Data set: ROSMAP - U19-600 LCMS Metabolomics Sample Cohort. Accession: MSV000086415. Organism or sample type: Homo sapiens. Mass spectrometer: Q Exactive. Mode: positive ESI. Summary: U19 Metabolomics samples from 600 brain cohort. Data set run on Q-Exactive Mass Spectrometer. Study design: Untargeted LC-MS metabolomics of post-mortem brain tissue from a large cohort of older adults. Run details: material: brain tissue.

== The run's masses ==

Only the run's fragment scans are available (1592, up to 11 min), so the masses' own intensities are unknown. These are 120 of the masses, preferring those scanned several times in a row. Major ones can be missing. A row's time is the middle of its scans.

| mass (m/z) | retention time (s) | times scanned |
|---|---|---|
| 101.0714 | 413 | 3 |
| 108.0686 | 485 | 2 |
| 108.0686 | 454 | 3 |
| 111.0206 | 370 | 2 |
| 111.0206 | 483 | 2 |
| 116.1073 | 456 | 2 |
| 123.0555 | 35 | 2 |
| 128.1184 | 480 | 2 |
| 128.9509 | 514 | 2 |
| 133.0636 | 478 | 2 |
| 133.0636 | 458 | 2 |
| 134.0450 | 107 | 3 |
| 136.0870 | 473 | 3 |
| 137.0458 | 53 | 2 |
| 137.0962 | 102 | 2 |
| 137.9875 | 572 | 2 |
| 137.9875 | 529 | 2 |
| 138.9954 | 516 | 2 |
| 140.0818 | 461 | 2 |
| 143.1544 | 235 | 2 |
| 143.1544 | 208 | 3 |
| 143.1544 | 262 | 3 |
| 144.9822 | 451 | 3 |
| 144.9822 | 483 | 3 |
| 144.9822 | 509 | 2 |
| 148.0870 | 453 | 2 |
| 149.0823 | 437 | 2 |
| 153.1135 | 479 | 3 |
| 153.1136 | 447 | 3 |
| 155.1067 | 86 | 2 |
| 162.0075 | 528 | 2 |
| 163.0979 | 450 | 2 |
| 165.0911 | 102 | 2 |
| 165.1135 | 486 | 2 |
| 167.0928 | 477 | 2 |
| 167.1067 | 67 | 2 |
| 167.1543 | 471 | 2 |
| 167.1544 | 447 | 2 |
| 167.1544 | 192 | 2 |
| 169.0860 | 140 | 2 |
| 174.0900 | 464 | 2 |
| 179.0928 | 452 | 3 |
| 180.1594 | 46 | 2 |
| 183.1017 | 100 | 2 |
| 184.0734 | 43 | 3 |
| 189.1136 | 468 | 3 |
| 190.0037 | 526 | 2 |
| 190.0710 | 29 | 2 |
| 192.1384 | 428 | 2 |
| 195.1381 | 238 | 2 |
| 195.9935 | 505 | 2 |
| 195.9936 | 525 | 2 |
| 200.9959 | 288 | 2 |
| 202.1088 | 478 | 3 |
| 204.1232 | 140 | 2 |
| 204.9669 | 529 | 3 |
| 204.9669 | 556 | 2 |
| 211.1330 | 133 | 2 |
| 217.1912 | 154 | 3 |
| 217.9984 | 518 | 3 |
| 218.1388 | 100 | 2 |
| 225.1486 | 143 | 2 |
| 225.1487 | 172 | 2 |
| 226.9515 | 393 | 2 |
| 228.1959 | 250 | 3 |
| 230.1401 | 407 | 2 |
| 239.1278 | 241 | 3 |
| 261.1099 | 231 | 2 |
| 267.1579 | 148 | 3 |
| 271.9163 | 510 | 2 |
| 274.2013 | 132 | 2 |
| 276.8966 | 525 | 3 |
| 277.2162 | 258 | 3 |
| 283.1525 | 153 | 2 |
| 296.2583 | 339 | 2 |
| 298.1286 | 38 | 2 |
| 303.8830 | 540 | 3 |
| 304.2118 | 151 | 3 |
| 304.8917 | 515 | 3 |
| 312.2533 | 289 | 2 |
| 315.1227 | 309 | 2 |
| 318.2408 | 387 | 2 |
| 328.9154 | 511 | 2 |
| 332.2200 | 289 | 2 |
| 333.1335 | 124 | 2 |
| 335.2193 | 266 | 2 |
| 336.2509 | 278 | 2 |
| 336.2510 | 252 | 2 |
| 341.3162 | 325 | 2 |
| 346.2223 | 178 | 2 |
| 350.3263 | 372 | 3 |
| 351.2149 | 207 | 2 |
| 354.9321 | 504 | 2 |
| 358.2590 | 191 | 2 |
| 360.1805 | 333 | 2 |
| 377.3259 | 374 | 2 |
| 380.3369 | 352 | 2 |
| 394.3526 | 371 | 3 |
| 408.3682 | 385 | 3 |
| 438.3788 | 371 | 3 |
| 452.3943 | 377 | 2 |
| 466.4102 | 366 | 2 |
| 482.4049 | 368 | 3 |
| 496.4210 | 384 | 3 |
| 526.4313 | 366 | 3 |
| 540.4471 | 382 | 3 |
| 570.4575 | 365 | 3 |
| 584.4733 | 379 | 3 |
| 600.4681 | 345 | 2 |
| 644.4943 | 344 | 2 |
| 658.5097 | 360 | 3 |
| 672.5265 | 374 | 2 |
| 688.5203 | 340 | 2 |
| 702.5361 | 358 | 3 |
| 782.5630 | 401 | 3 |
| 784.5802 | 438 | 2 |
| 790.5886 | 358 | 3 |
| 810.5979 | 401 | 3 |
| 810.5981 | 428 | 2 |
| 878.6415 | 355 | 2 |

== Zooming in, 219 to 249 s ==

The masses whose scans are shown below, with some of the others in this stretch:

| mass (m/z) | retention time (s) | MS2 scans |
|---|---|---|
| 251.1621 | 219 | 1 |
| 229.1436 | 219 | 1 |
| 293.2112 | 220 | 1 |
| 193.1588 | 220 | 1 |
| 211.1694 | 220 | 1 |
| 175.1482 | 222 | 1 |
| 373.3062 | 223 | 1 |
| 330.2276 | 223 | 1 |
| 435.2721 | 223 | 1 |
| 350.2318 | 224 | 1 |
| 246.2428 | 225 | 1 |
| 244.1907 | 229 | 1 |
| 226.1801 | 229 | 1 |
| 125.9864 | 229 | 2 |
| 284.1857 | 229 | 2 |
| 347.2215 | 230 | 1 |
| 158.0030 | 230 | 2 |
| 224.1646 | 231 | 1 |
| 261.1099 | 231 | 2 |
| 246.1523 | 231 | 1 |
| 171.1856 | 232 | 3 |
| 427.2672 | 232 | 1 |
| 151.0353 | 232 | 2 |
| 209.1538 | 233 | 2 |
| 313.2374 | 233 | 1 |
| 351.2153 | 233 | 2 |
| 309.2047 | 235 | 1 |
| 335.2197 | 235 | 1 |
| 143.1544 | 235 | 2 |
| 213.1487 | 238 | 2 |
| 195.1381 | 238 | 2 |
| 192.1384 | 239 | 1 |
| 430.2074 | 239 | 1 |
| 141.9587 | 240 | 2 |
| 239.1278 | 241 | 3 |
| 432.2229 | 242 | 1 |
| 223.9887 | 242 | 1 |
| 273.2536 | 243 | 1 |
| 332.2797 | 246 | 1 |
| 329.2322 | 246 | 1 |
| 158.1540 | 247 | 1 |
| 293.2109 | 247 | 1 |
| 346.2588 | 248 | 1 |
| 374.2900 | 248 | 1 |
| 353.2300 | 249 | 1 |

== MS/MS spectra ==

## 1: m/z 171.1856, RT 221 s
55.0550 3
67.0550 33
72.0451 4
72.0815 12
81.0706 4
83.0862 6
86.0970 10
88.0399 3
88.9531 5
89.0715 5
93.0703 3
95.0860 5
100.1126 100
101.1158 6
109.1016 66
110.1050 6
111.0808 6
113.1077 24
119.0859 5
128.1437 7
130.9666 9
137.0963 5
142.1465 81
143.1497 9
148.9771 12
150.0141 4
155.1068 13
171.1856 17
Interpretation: C10H23N2+; most likely C10H22N2 as [M+H]+. No structure assigned. Confidence 0.85.
Fragment ions: m/z 171.1856 C10H23N2+ (precursor) | m/z 128.1437 C8H18N+ (loss of C2H5N) | m/z 113.1077 C6H13N2+ (loss of C4H10) | m/z 100.1126 C6H14N+ (loss of C4H9N) | m/z 86.0970 C5H12N+ (loss of C5H11N) | m/z 83.0862 C6H11+ (loss of C4H12N2) | m/z 72.0815 C4H10N+ (loss of C6H13N) | m/z 67.0550 C5H7+

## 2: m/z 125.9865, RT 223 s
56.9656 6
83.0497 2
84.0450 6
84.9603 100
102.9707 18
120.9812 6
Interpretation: Likely calcium adduct ion: CaC3H4NO2+. Confidence 0.65.

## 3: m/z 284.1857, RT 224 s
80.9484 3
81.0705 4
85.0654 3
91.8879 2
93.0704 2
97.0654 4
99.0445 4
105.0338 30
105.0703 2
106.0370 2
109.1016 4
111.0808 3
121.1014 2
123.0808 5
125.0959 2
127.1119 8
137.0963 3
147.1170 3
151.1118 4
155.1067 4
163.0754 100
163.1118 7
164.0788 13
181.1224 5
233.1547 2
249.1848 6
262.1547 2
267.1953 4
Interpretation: C15H26NO4+; most likely C15H22O4 as [M+NH4]+. No structure assigned. Some main peaks are unassigned, so the spectrum may be mixed.

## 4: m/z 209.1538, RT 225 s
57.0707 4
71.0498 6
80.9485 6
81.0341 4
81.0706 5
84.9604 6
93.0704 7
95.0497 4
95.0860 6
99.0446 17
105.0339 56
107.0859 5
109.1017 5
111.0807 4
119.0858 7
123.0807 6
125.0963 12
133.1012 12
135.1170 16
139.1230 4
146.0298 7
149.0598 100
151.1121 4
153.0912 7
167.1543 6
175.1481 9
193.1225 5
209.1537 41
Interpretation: Tentative composition C13H21O2+. Confidence 0.67.
Fragment ions: m/z 209.1537 C13H21O2+ (precursor) | m/z 193.1225 C12H17O2+ (loss of CH4) | m/z 153.0912 C9H13O2+ (loss of C4H8) | m/z 151.1121 C10H15O+ (loss of C3H6O) | m/z 135.1170 C10H15+ (loss of C3H6O2) | m/z 133.1012 C10H13+ (loss of C3H8O2) | m/z 125.0963 C8H13O+ (loss of C5H8O) | m/z 123.0807 C8H11O+ (loss of C5H10O) | m/z 119.0858 C9H11+ (loss of C4H10O2) | m/z 111.0807 C7H11O+ (loss of C6H10O) | m/z 109.1017 C8H13+ (loss of C5H8O2) | m/z 107.0859 C8H11+ (loss of C5H10O2) | m/z 105.0339 C7H5O+ | m/z 99.0446 C5H7O2+ (loss of C8H14) | m/z 95.0860 C7H11+ (loss of C6H10O2) | m/z 95.0497 C6H7O+ (loss of C7H14O) | m/z 93.0704 C7H9+ (loss of C6H12O2) | m/z 81.0706 C6H9+ (loss of C7H12O2) | m/z 81.0341 C5H5O+ (loss of C8H16O) | m/z 71.0498 C4H7O+ (loss of C9H14O) | m/z 57.0707 C4H9+ (loss of C9H12O2)

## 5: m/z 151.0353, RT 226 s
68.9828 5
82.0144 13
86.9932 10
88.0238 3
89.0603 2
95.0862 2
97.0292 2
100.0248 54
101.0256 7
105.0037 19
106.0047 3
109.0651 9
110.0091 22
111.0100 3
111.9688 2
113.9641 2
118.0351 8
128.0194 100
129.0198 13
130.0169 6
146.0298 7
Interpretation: Likely magnesium adduct ion: MgC5H7N2O2+. Confidence 0.79.

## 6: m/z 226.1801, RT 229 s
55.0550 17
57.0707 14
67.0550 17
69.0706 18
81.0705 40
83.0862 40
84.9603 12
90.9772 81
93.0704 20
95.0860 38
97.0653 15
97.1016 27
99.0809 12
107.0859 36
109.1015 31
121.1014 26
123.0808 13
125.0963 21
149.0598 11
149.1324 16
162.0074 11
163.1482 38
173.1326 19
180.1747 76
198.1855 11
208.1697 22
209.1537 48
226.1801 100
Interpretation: Ion formula C13H24NO2+; adduct and structure open. Confidence 0.98.
Fragment ions: m/z 226.1801 C13H24NO2+ (precursor) | m/z 209.1537 C13H21O2+ (loss of NH3) | m/z 208.1697 C13H22NO+ (loss of H2O) | m/z 198.1855 C12H24NO+ (loss of CO) | m/z 180.1747 C12H22N+ (loss of CH2O2) | m/z 173.1326 C13H17+ (loss of 2 H2O + NH3) | m/z 163.1482 C12H19+ (loss of CH5NO2) | m/z 149.1324 C11H17+ (loss of C2H7NO2) | m/z 125.0963 C8H13O+ (loss of C5H11NO) | m/z 123.0808 C8H11O+ (loss of C5H13NO) | m/z 121.1014 C9H13+ (loss of C4H11NO2) | m/z 109.1015 C8H13+ (loss of C5H11NO2) | m/z 107.0859 C8H11+ (loss of C5H13NO2) | m/z 99.0809 C6H11O+ (loss of C7H13NO) | m/z 97.1016 C7H13+ (loss of C6H11NO2) | m/z 97.0653 C6H9O+ (loss of C7H15NO) | m/z 95.0860 C7H11+ (loss of C6H13NO2) | m/z 93.0704 C7H9+ (loss of C6H15NO2) | m/z 83.0862 C6H11+ (loss of C7H13NO2) | m/z 81.0705 C6H9+ (loss of C7H15NO2) | m/z 69.0706 C5H9+ (loss of C8H15NO2) | m/z 67.0550 C5H7+ (loss of C8H17NO2) | m/z 57.0707 C4H9+ (loss of C9H15NO2) | m/z 55.0550 C4H7+ (loss of C9H17NO2)

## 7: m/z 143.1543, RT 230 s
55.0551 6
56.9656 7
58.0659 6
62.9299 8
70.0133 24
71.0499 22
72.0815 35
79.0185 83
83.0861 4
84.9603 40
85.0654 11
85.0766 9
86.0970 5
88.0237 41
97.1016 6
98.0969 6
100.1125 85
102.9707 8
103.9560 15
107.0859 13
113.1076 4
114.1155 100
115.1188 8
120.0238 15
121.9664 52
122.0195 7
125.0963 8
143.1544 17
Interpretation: C8H19N2+; most likely C8H18N2 as [M+H]+. No structure assigned. Some main peaks are unassigned, so the spectrum may be mixed.

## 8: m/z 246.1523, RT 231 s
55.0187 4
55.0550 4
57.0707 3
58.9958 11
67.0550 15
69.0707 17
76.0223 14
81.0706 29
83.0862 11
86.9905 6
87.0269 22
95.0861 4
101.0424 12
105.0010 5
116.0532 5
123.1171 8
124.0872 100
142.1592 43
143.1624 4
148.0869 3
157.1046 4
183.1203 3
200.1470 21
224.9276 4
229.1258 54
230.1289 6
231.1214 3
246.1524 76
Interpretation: Ion formula C12H24NO2S+; adduct and structure open. Confidence 0.99. Class: Carboxylic acids and derivatives.
Fragment ions: m/z 246.1524 C12H24NO2S+ (precursor) | m/z 229.1258 C12H21O2S+ (loss of NH3) | m/z 200.1470 C11H22NS+ (loss of CH2O2) | m/z 142.1592 C9H20N+ (loss of C3H4O2S) | m/z 123.1171 C9H15+ (loss of C3H9NO2S) | m/z 116.0532 C5H10NS+ (loss of C7H14O2) | m/z 105.0010 C3H5O2S+ (loss of C9H19N) | m/z 101.0424 C5H9S+ (loss of C7H15NO2) | m/z 87.0269 C4H7S+ (loss of C8H17NO2) | m/z 86.9905 C3H3OS+ (loss of C9H21NO) | m/z 83.0862 C6H11+ (loss of C6H13NO2S) | m/z 81.0706 C6H9+ (loss of C6H15NO2S) | m/z 76.0223 C2H6NS+ (loss of C10H18O2) | m/z 69.0707 C5H9+ (loss of C7H15NO2S) | m/z 67.0550 C5H7+ (loss of C7H17NO2S) | m/z 58.9958 C2H3S+ (loss of C10H21NO2) | m/z 55.0187 C3H3O+ (loss of C9H21NOS)

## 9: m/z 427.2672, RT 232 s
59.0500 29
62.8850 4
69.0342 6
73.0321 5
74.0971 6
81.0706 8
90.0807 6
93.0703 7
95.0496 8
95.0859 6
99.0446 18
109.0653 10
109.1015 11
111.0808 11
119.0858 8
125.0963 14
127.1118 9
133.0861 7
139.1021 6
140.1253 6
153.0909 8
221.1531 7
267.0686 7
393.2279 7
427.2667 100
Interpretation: C21H40NaO7+; most likely C21H40O7 as [M+Na]+. No structure assigned. This ion alone may not settle the call. Confidence 0.87.
Fragment ions: m/z 427.2667 C21H40NaO7+ (precursor) | m/z 153.0909 C9H13O2+ | m/z 133.0861 C6H13O3+ | m/z 127.1118 C8H15O+ | m/z 125.0963 C8H13O+ | m/z 119.0858 C9H11+ | m/z 111.0808 C7H11O+ | m/z 109.1015 C8H13+ | m/z 109.0653 C7H9O+ | m/z 99.0446 C5H7O2+ | m/z 95.0859 C7H11+ | m/z 95.0496 C6H7O+ | m/z 93.0703 C7H9+ | m/z 81.0706 C6H9+ | m/z 69.0342 C4H5O+ | m/z 59.0500 C3H7O+

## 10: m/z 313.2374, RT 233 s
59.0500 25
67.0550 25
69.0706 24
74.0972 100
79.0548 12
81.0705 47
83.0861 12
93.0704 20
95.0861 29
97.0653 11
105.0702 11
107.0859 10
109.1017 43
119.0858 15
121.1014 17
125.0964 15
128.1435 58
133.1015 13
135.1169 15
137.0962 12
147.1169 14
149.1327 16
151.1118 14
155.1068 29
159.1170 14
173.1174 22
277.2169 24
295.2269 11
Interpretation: C18H33O4+; most likely C18H32O4 as [M+H]+. No structure assigned. Confidence 0.79.
Fragment ions: m/z 295.2269 C18H31O3+ (loss of H2O) | m/z 277.2169 C18H29O2+ (loss of 2 H2O) | m/z 173.1174 C9H17O3+ (loss of C9H16O) | m/z 159.1170 C12H15+ | m/z 155.1068 C9H15O2+ (loss of C9H18O2) | m/z 151.1118 C10H15O+ (loss of C8H18O3) | m/z 149.1327 C11H17+ (loss of C7H16O4) | m/z 147.1169 C11H15+ | m/z 137.0962 C9H13O+ (loss of C9H20O3) | m/z 135.1169 C10H15+ (loss of C8H18O4) | m/z 133.1015 C10H13+ | m/z 125.0964 C8H13O+ (loss of C10H20O3) | m/z 121.1014 C9H13+ (loss of C9H20O4) | m/z 119.0858 C9H11+ | m/z 109.1017 C8H13+ | m/z 107.0859 C8H11+ | m/z 105.0702 C8H9+ | m/z 97.0653 C6H9O+ | m/z 95.0861 C7H11+ | m/z 93.0704 C7H9+ | m/z 83.0861 C6H11+ | m/z 81.0705 C6H9+ | m/z 79.0548 C6H7+ | m/z 69.0706 C5H9+ | m/z 67.0550 C5H7+ | m/z 59.0500 C3H7O+

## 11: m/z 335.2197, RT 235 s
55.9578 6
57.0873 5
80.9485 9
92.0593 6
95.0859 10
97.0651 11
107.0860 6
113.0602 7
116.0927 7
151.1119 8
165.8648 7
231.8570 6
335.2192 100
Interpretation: Appears at about the same time as scan 10, and the two masses fit one molecule, C18H32O4, as [M+H]+ there and [M+Na]+ here. So this ion is probably C18H32NaO4+.
Fragment ions: m/z 335.2192 C18H32NaO4+ (precursor) | m/z 151.1119 C10H15O+ (loss of C8H17NaO3) | m/z 113.0602 C6H9O2+ | m/z 107.0860 C8H11+ | m/z 97.0651 C6H9O+ | m/z 95.0859 C7H11+

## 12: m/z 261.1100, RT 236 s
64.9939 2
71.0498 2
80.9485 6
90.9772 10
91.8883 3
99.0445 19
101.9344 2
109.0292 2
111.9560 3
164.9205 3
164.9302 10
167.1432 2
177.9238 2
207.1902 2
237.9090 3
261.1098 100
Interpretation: Reads as inorganic or metal-containing ion. A better scan would help confirm this. Confidence 0.78.

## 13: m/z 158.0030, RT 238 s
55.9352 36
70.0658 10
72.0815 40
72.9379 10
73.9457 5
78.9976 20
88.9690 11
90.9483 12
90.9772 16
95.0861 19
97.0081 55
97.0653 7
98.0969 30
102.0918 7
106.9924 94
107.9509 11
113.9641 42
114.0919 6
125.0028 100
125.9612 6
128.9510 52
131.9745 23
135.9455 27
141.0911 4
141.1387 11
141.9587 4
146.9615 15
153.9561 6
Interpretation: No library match. Formula: undetermined.

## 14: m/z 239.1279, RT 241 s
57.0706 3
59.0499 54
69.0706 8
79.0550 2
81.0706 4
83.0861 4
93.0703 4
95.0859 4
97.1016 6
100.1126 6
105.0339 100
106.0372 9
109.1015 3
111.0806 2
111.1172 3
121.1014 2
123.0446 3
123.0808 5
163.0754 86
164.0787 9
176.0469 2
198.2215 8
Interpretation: C13H19O4+; most likely C13H18O4 as [M+H]+. No structure assigned. Confidence 0.95.
Possible structures for C13H18O4 [M+H]+ (probability): 2-[2-(2-methoxyethoxy)ethoxy]-1-phenylethanone, COCCOCCOCC(=O)c1ccccc1 (0.14) | 1-(2-hydroxypropoxy)propan-2-yl benzoate, CC(O)COCC(C)OC(=O)c1ccccc1 (0.09) | other (0.77)
Fragment ions: m/z 163.0754 C10H11O2+ (loss of C3H8O2) | m/z 123.0808 C8H11O+ (loss of C5H8O3) | m/z 105.0339 C7H5O+ (loss of C6H14O3) | m/z 97.1016 C7H13+ (loss of C6H6O4) | m/z 95.0859 C7H11+ (loss of C6H8O4) | m/z 83.0861 C6H11+ (loss of C7H8O4) | m/z 69.0706 C5H9+ (loss of C8H10O4) | m/z 59.0499 C3H7O+ (loss of C10H12O3)

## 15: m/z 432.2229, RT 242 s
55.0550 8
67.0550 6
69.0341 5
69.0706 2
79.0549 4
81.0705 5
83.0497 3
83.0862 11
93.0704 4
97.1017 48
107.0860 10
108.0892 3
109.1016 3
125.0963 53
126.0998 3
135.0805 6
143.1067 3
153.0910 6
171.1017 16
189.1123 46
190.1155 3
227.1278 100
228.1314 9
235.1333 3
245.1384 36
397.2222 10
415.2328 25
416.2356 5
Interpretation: C20H34NO9+; most likely C20H30O9 as [M+NH4]+. No structure assigned. A better scan would help confirm this. Confidence 0.91.
Fragment ions: m/z 245.1384 C12H21O5+ (loss of C8H13NO4) | m/z 227.1278 C12H19O4+ | m/z 189.1123 C9H17O4+ | m/z 171.1017 C9H15O3+ | m/z 153.0910 C9H13O2+ | m/z 135.0805 C9H11O+ | m/z 125.0963 C8H13O+ | m/z 107.0860 C8H11+ | m/z 97.1017 C7H13+ | m/z 93.0704 C7H9+ | m/z 83.0862 C6H11+ | m/z 81.0705 C6H9+ | m/z 79.0549 C6H7+ | m/z 69.0341 C4H5O+ | m/z 67.0550 C5H7+ | m/z 55.0550 C4H7+

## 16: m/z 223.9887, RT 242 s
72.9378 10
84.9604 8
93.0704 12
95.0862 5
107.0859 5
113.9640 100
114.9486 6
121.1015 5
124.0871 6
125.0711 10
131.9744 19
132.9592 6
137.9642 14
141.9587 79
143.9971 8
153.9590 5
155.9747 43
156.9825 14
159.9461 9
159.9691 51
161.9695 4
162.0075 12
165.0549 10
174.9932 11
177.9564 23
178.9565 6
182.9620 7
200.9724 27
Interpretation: Reads as inorganic or metal-containing ion. Confidence 0.80.

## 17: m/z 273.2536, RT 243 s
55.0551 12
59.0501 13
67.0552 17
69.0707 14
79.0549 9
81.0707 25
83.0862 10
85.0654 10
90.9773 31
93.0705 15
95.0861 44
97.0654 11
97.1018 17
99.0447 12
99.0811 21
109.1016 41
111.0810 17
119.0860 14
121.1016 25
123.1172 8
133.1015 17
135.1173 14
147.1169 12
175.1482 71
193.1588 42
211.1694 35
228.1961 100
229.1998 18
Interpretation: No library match. Formula candidates: C15H33N2O2+ 0.21. Precursor loses C2H7N to 228.1961. Low-mass fragments fit 99.0811 C6H11O+, 97.1018 C7H13+, 85.0654 C5H9O+.

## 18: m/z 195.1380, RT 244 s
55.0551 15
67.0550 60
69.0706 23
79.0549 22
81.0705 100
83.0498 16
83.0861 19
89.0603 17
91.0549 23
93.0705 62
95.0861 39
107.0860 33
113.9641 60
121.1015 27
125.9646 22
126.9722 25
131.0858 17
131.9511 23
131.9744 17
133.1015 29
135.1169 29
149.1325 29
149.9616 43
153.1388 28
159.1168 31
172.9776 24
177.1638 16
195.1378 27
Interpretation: Ion formula C12H19O2+; adduct and structure open. Confidence 1.00.
Fragment ions: m/z 195.1378 C12H19O2+ (precursor) | m/z 159.1168 C12H15+ (loss of 2 H2O) | m/z 149.1325 C11H17+ (loss of CH2O2) | m/z 135.1169 C10H15+ (loss of C2H4O2) | m/z 133.1015 C10H13+ (loss of C2H6O2) | m/z 131.0858 C10H11+ | m/z 121.1015 C9H13+ (loss of C3H6O2) | m/z 107.0860 C8H11+ (loss of C4H8O2) | m/z 95.0861 C7H11+ (loss of C5H8O2) | m/z 93.0705 C7H9+ (loss of C5H10O2) | m/z 91.0549 C7H7+ (loss of C5H12O2) | m/z 83.0861 C6H11+ (loss of C6H8O2) | m/z 83.0498 C5H7O+ (loss of C7H12O) | m/z 81.0705 C6H9+ (loss of C6H10O2) | m/z 79.0549 C6H7+ (loss of C6H12O2) | m/z 69.0706 C5H9+ (loss of C7H10O2) | m/z 67.0550 C5H7+ (loss of C7H12O2) | m/z 55.0551 C4H7+ (loss of C8H12O2)

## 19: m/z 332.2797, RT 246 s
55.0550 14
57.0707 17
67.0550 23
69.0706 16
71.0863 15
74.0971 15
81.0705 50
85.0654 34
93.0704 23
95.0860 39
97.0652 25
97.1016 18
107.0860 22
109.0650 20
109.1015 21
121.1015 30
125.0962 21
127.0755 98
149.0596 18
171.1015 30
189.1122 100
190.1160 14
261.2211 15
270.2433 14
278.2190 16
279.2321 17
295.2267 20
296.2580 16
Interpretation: Tentatively the lipid FA 18:1;O2 (C18H34O4, [M+NH4]+). Confidence 0.50.
Fragment ions: m/z 279.2321 C18H31O2+ (loss of 2 H2O + NH3) | m/z 270.2433 C16H32NO2+ (loss of C2H6O2) | m/z 261.2211 C18H29O+ | m/z 189.1122 C9H17O4+ (loss of C9H21N) | m/z 171.1015 C9H15O3+ | m/z 127.0755 C7H11O2+ | m/z 125.0962 C8H13O+ | m/z 121.1015 C9H13+ | m/z 109.1015 C8H13+ | m/z 109.0650 C7H9O+ | m/z 107.0860 C8H11+ | m/z 97.1016 C7H13+ | m/z 97.0652 C6H9O+ | m/z 95.0860 C7H11+ | m/z 93.0704 C7H9+ | m/z 85.0654 C5H9O+ | m/z 81.0705 C6H9+ | m/z 71.0863 C5H11+ | m/z 69.0706 C5H9+ | m/z 67.0550 C5H7+ | m/z 57.0707 C4H9+ | m/z 55.0550 C4H7+

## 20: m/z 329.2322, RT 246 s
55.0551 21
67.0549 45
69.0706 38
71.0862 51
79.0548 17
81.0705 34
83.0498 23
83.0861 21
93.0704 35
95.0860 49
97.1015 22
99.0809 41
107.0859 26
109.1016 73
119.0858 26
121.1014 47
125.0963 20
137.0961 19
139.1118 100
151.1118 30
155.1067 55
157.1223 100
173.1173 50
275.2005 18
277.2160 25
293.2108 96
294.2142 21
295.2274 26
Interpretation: C18H33O5+; most likely C18H32O5 as [M+H]+. No structure assigned. Confidence 0.82.
Fragment ions: m/z 275.2005 C18H27O2+ (loss of 3 H2O) | m/z 173.1173 C9H17O3+ (loss of C9H16O2) | m/z 157.1223 C9H17O2+ (loss of C9H16O3) | m/z 155.1067 C9H15O2+ (loss of C9H18O3) | m/z 151.1118 C10H15O+ (loss of C8H18O4) | m/z 139.1118 C9H15O+ (loss of C9H18O4) | m/z 137.0961 C9H13O+ (loss of C9H20O4) | m/z 125.0963 C8H13O+ | m/z 121.1014 C9H13+ | m/z 119.0858 C9H11+ | m/z 109.1016 C8H13+ | m/z 107.0859 C8H11+ | m/z 99.0809 C6H11O+ | m/z 97.1015 C7H13+ | m/z 95.0860 C7H11+ | m/z 93.0704 C7H9+ | m/z 83.0861 C6H11+ | m/z 83.0498 C5H7O+ | m/z 81.0705 C6H9+ | m/z 79.0548 C6H7+ | m/z 71.0862 C5H11+ | m/z 69.0706 C5H9+ | m/z 67.0549 C5H7+ | m/z 55.0551 C4H7+

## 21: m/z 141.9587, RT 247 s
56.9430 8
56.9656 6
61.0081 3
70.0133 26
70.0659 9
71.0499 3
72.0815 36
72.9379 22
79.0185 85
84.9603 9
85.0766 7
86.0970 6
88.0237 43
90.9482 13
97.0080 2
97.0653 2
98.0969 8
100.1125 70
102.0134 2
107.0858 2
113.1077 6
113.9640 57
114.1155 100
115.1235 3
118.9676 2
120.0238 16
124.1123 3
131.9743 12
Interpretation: Likely iron adduct ion: FeC3H4NO2+. A better scan would help confirm this. Confidence 0.95.

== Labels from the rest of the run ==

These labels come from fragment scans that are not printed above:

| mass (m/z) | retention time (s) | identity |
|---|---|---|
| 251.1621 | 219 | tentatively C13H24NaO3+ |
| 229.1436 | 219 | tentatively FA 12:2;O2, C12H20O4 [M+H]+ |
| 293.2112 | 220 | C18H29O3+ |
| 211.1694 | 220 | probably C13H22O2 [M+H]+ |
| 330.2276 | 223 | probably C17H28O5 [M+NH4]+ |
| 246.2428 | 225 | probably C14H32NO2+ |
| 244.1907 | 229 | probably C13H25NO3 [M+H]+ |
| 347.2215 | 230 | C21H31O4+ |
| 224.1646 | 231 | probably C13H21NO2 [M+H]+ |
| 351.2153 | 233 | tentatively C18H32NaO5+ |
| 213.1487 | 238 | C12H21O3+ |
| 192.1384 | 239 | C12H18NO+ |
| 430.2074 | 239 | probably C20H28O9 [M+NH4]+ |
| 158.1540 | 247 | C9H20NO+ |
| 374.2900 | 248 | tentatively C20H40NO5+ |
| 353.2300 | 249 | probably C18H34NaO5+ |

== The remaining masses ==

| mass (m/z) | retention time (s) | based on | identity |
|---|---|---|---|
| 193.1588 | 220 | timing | probably [M+H-H2O]+ of the molecule that gives 211.1694 (C13H22O2) |
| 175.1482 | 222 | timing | probably [M+H-2H2O]+ of the molecule that gives 211.1694 (C13H22O2) |
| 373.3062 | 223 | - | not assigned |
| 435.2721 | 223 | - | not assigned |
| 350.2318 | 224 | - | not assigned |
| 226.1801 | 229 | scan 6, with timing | probably [M+H-H2O]+ of the molecule that gives 244.1907 (C13H25NO3) |
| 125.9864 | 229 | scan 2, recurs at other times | probably a calcium adduct ion (perhaps background, or a peak's tail) |
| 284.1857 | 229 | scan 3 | probably C15H22O4 [M+NH4]+ (the spectrum may be mixed) |
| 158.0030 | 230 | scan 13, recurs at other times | not assigned (perhaps background, or a peak's tail) |
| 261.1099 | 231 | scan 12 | probably an inorganic or metal-containing ion |
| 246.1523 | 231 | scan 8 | C12H24NO2S+ |
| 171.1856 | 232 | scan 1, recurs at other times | probably C10H22N2 [M+H]+ (perhaps background, or a peak's tail) |
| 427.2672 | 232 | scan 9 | probably C21H40O7 [M+Na]+ |
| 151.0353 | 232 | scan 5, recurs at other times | probably a magnesium adduct ion (perhaps background, or a peak's tail) |
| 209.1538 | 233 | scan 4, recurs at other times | tentatively C13H21O2+ (perhaps background, or a peak's tail) |
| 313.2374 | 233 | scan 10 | probably C18H32O4 [M+H]+ |
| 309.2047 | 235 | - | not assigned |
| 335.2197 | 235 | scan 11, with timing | probably [M+Na]+ of the molecule that gives 313.2374 (C18H32O4) |
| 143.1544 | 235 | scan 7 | probably C8H18N2 [M+H]+ (the spectrum may be mixed) |
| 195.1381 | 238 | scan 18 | C12H19O2+ |
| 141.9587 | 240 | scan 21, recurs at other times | probably an iron adduct ion (perhaps background, or a peak's tail) |
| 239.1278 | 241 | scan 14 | probably C13H18O4 [M+H]+ |
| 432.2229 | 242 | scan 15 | probably C20H30O9 [M+NH4]+ |
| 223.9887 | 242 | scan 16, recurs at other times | probably an inorganic or metal-containing ion (perhaps background, or a peak's tail) |
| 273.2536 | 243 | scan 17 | not assigned |
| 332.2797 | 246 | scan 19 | tentatively FA 18:1;O2, C18H34O4 [M+NH4]+ |
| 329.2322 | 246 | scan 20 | probably C18H32O5 [M+H]+ |
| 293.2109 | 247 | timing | probably [M+H-2H2O]+ of the molecule that gives 329.2322 (C18H32O5) |
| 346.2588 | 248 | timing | probably [M+NH4]+ of the molecule that gives 329.2322 (C18H32O5) |

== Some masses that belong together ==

- At 220 s, 3 masses probably come from one molecule, C13H22O2: 211.1694 [M+H]+, 193.1588 [M+H-H2O]+ and 175.1482 [M+H-2H2O]+.
- At 229 s, 2 masses probably come from one molecule, C13H25NO3: 244.1907 [M+H]+ and 226.1801 [M+H-H2O]+.
- At 233 s, 2 masses probably come from one molecule, C18H32O4: 313.2374 [M+H]+ and 335.2197 [M+Na]+.
- At 246 s, 3 masses probably come from one molecule, C18H32O5: 329.2322 [M+H]+, 346.2588 [M+NH4]+ and 293.2109 [M+H-2H2O]+.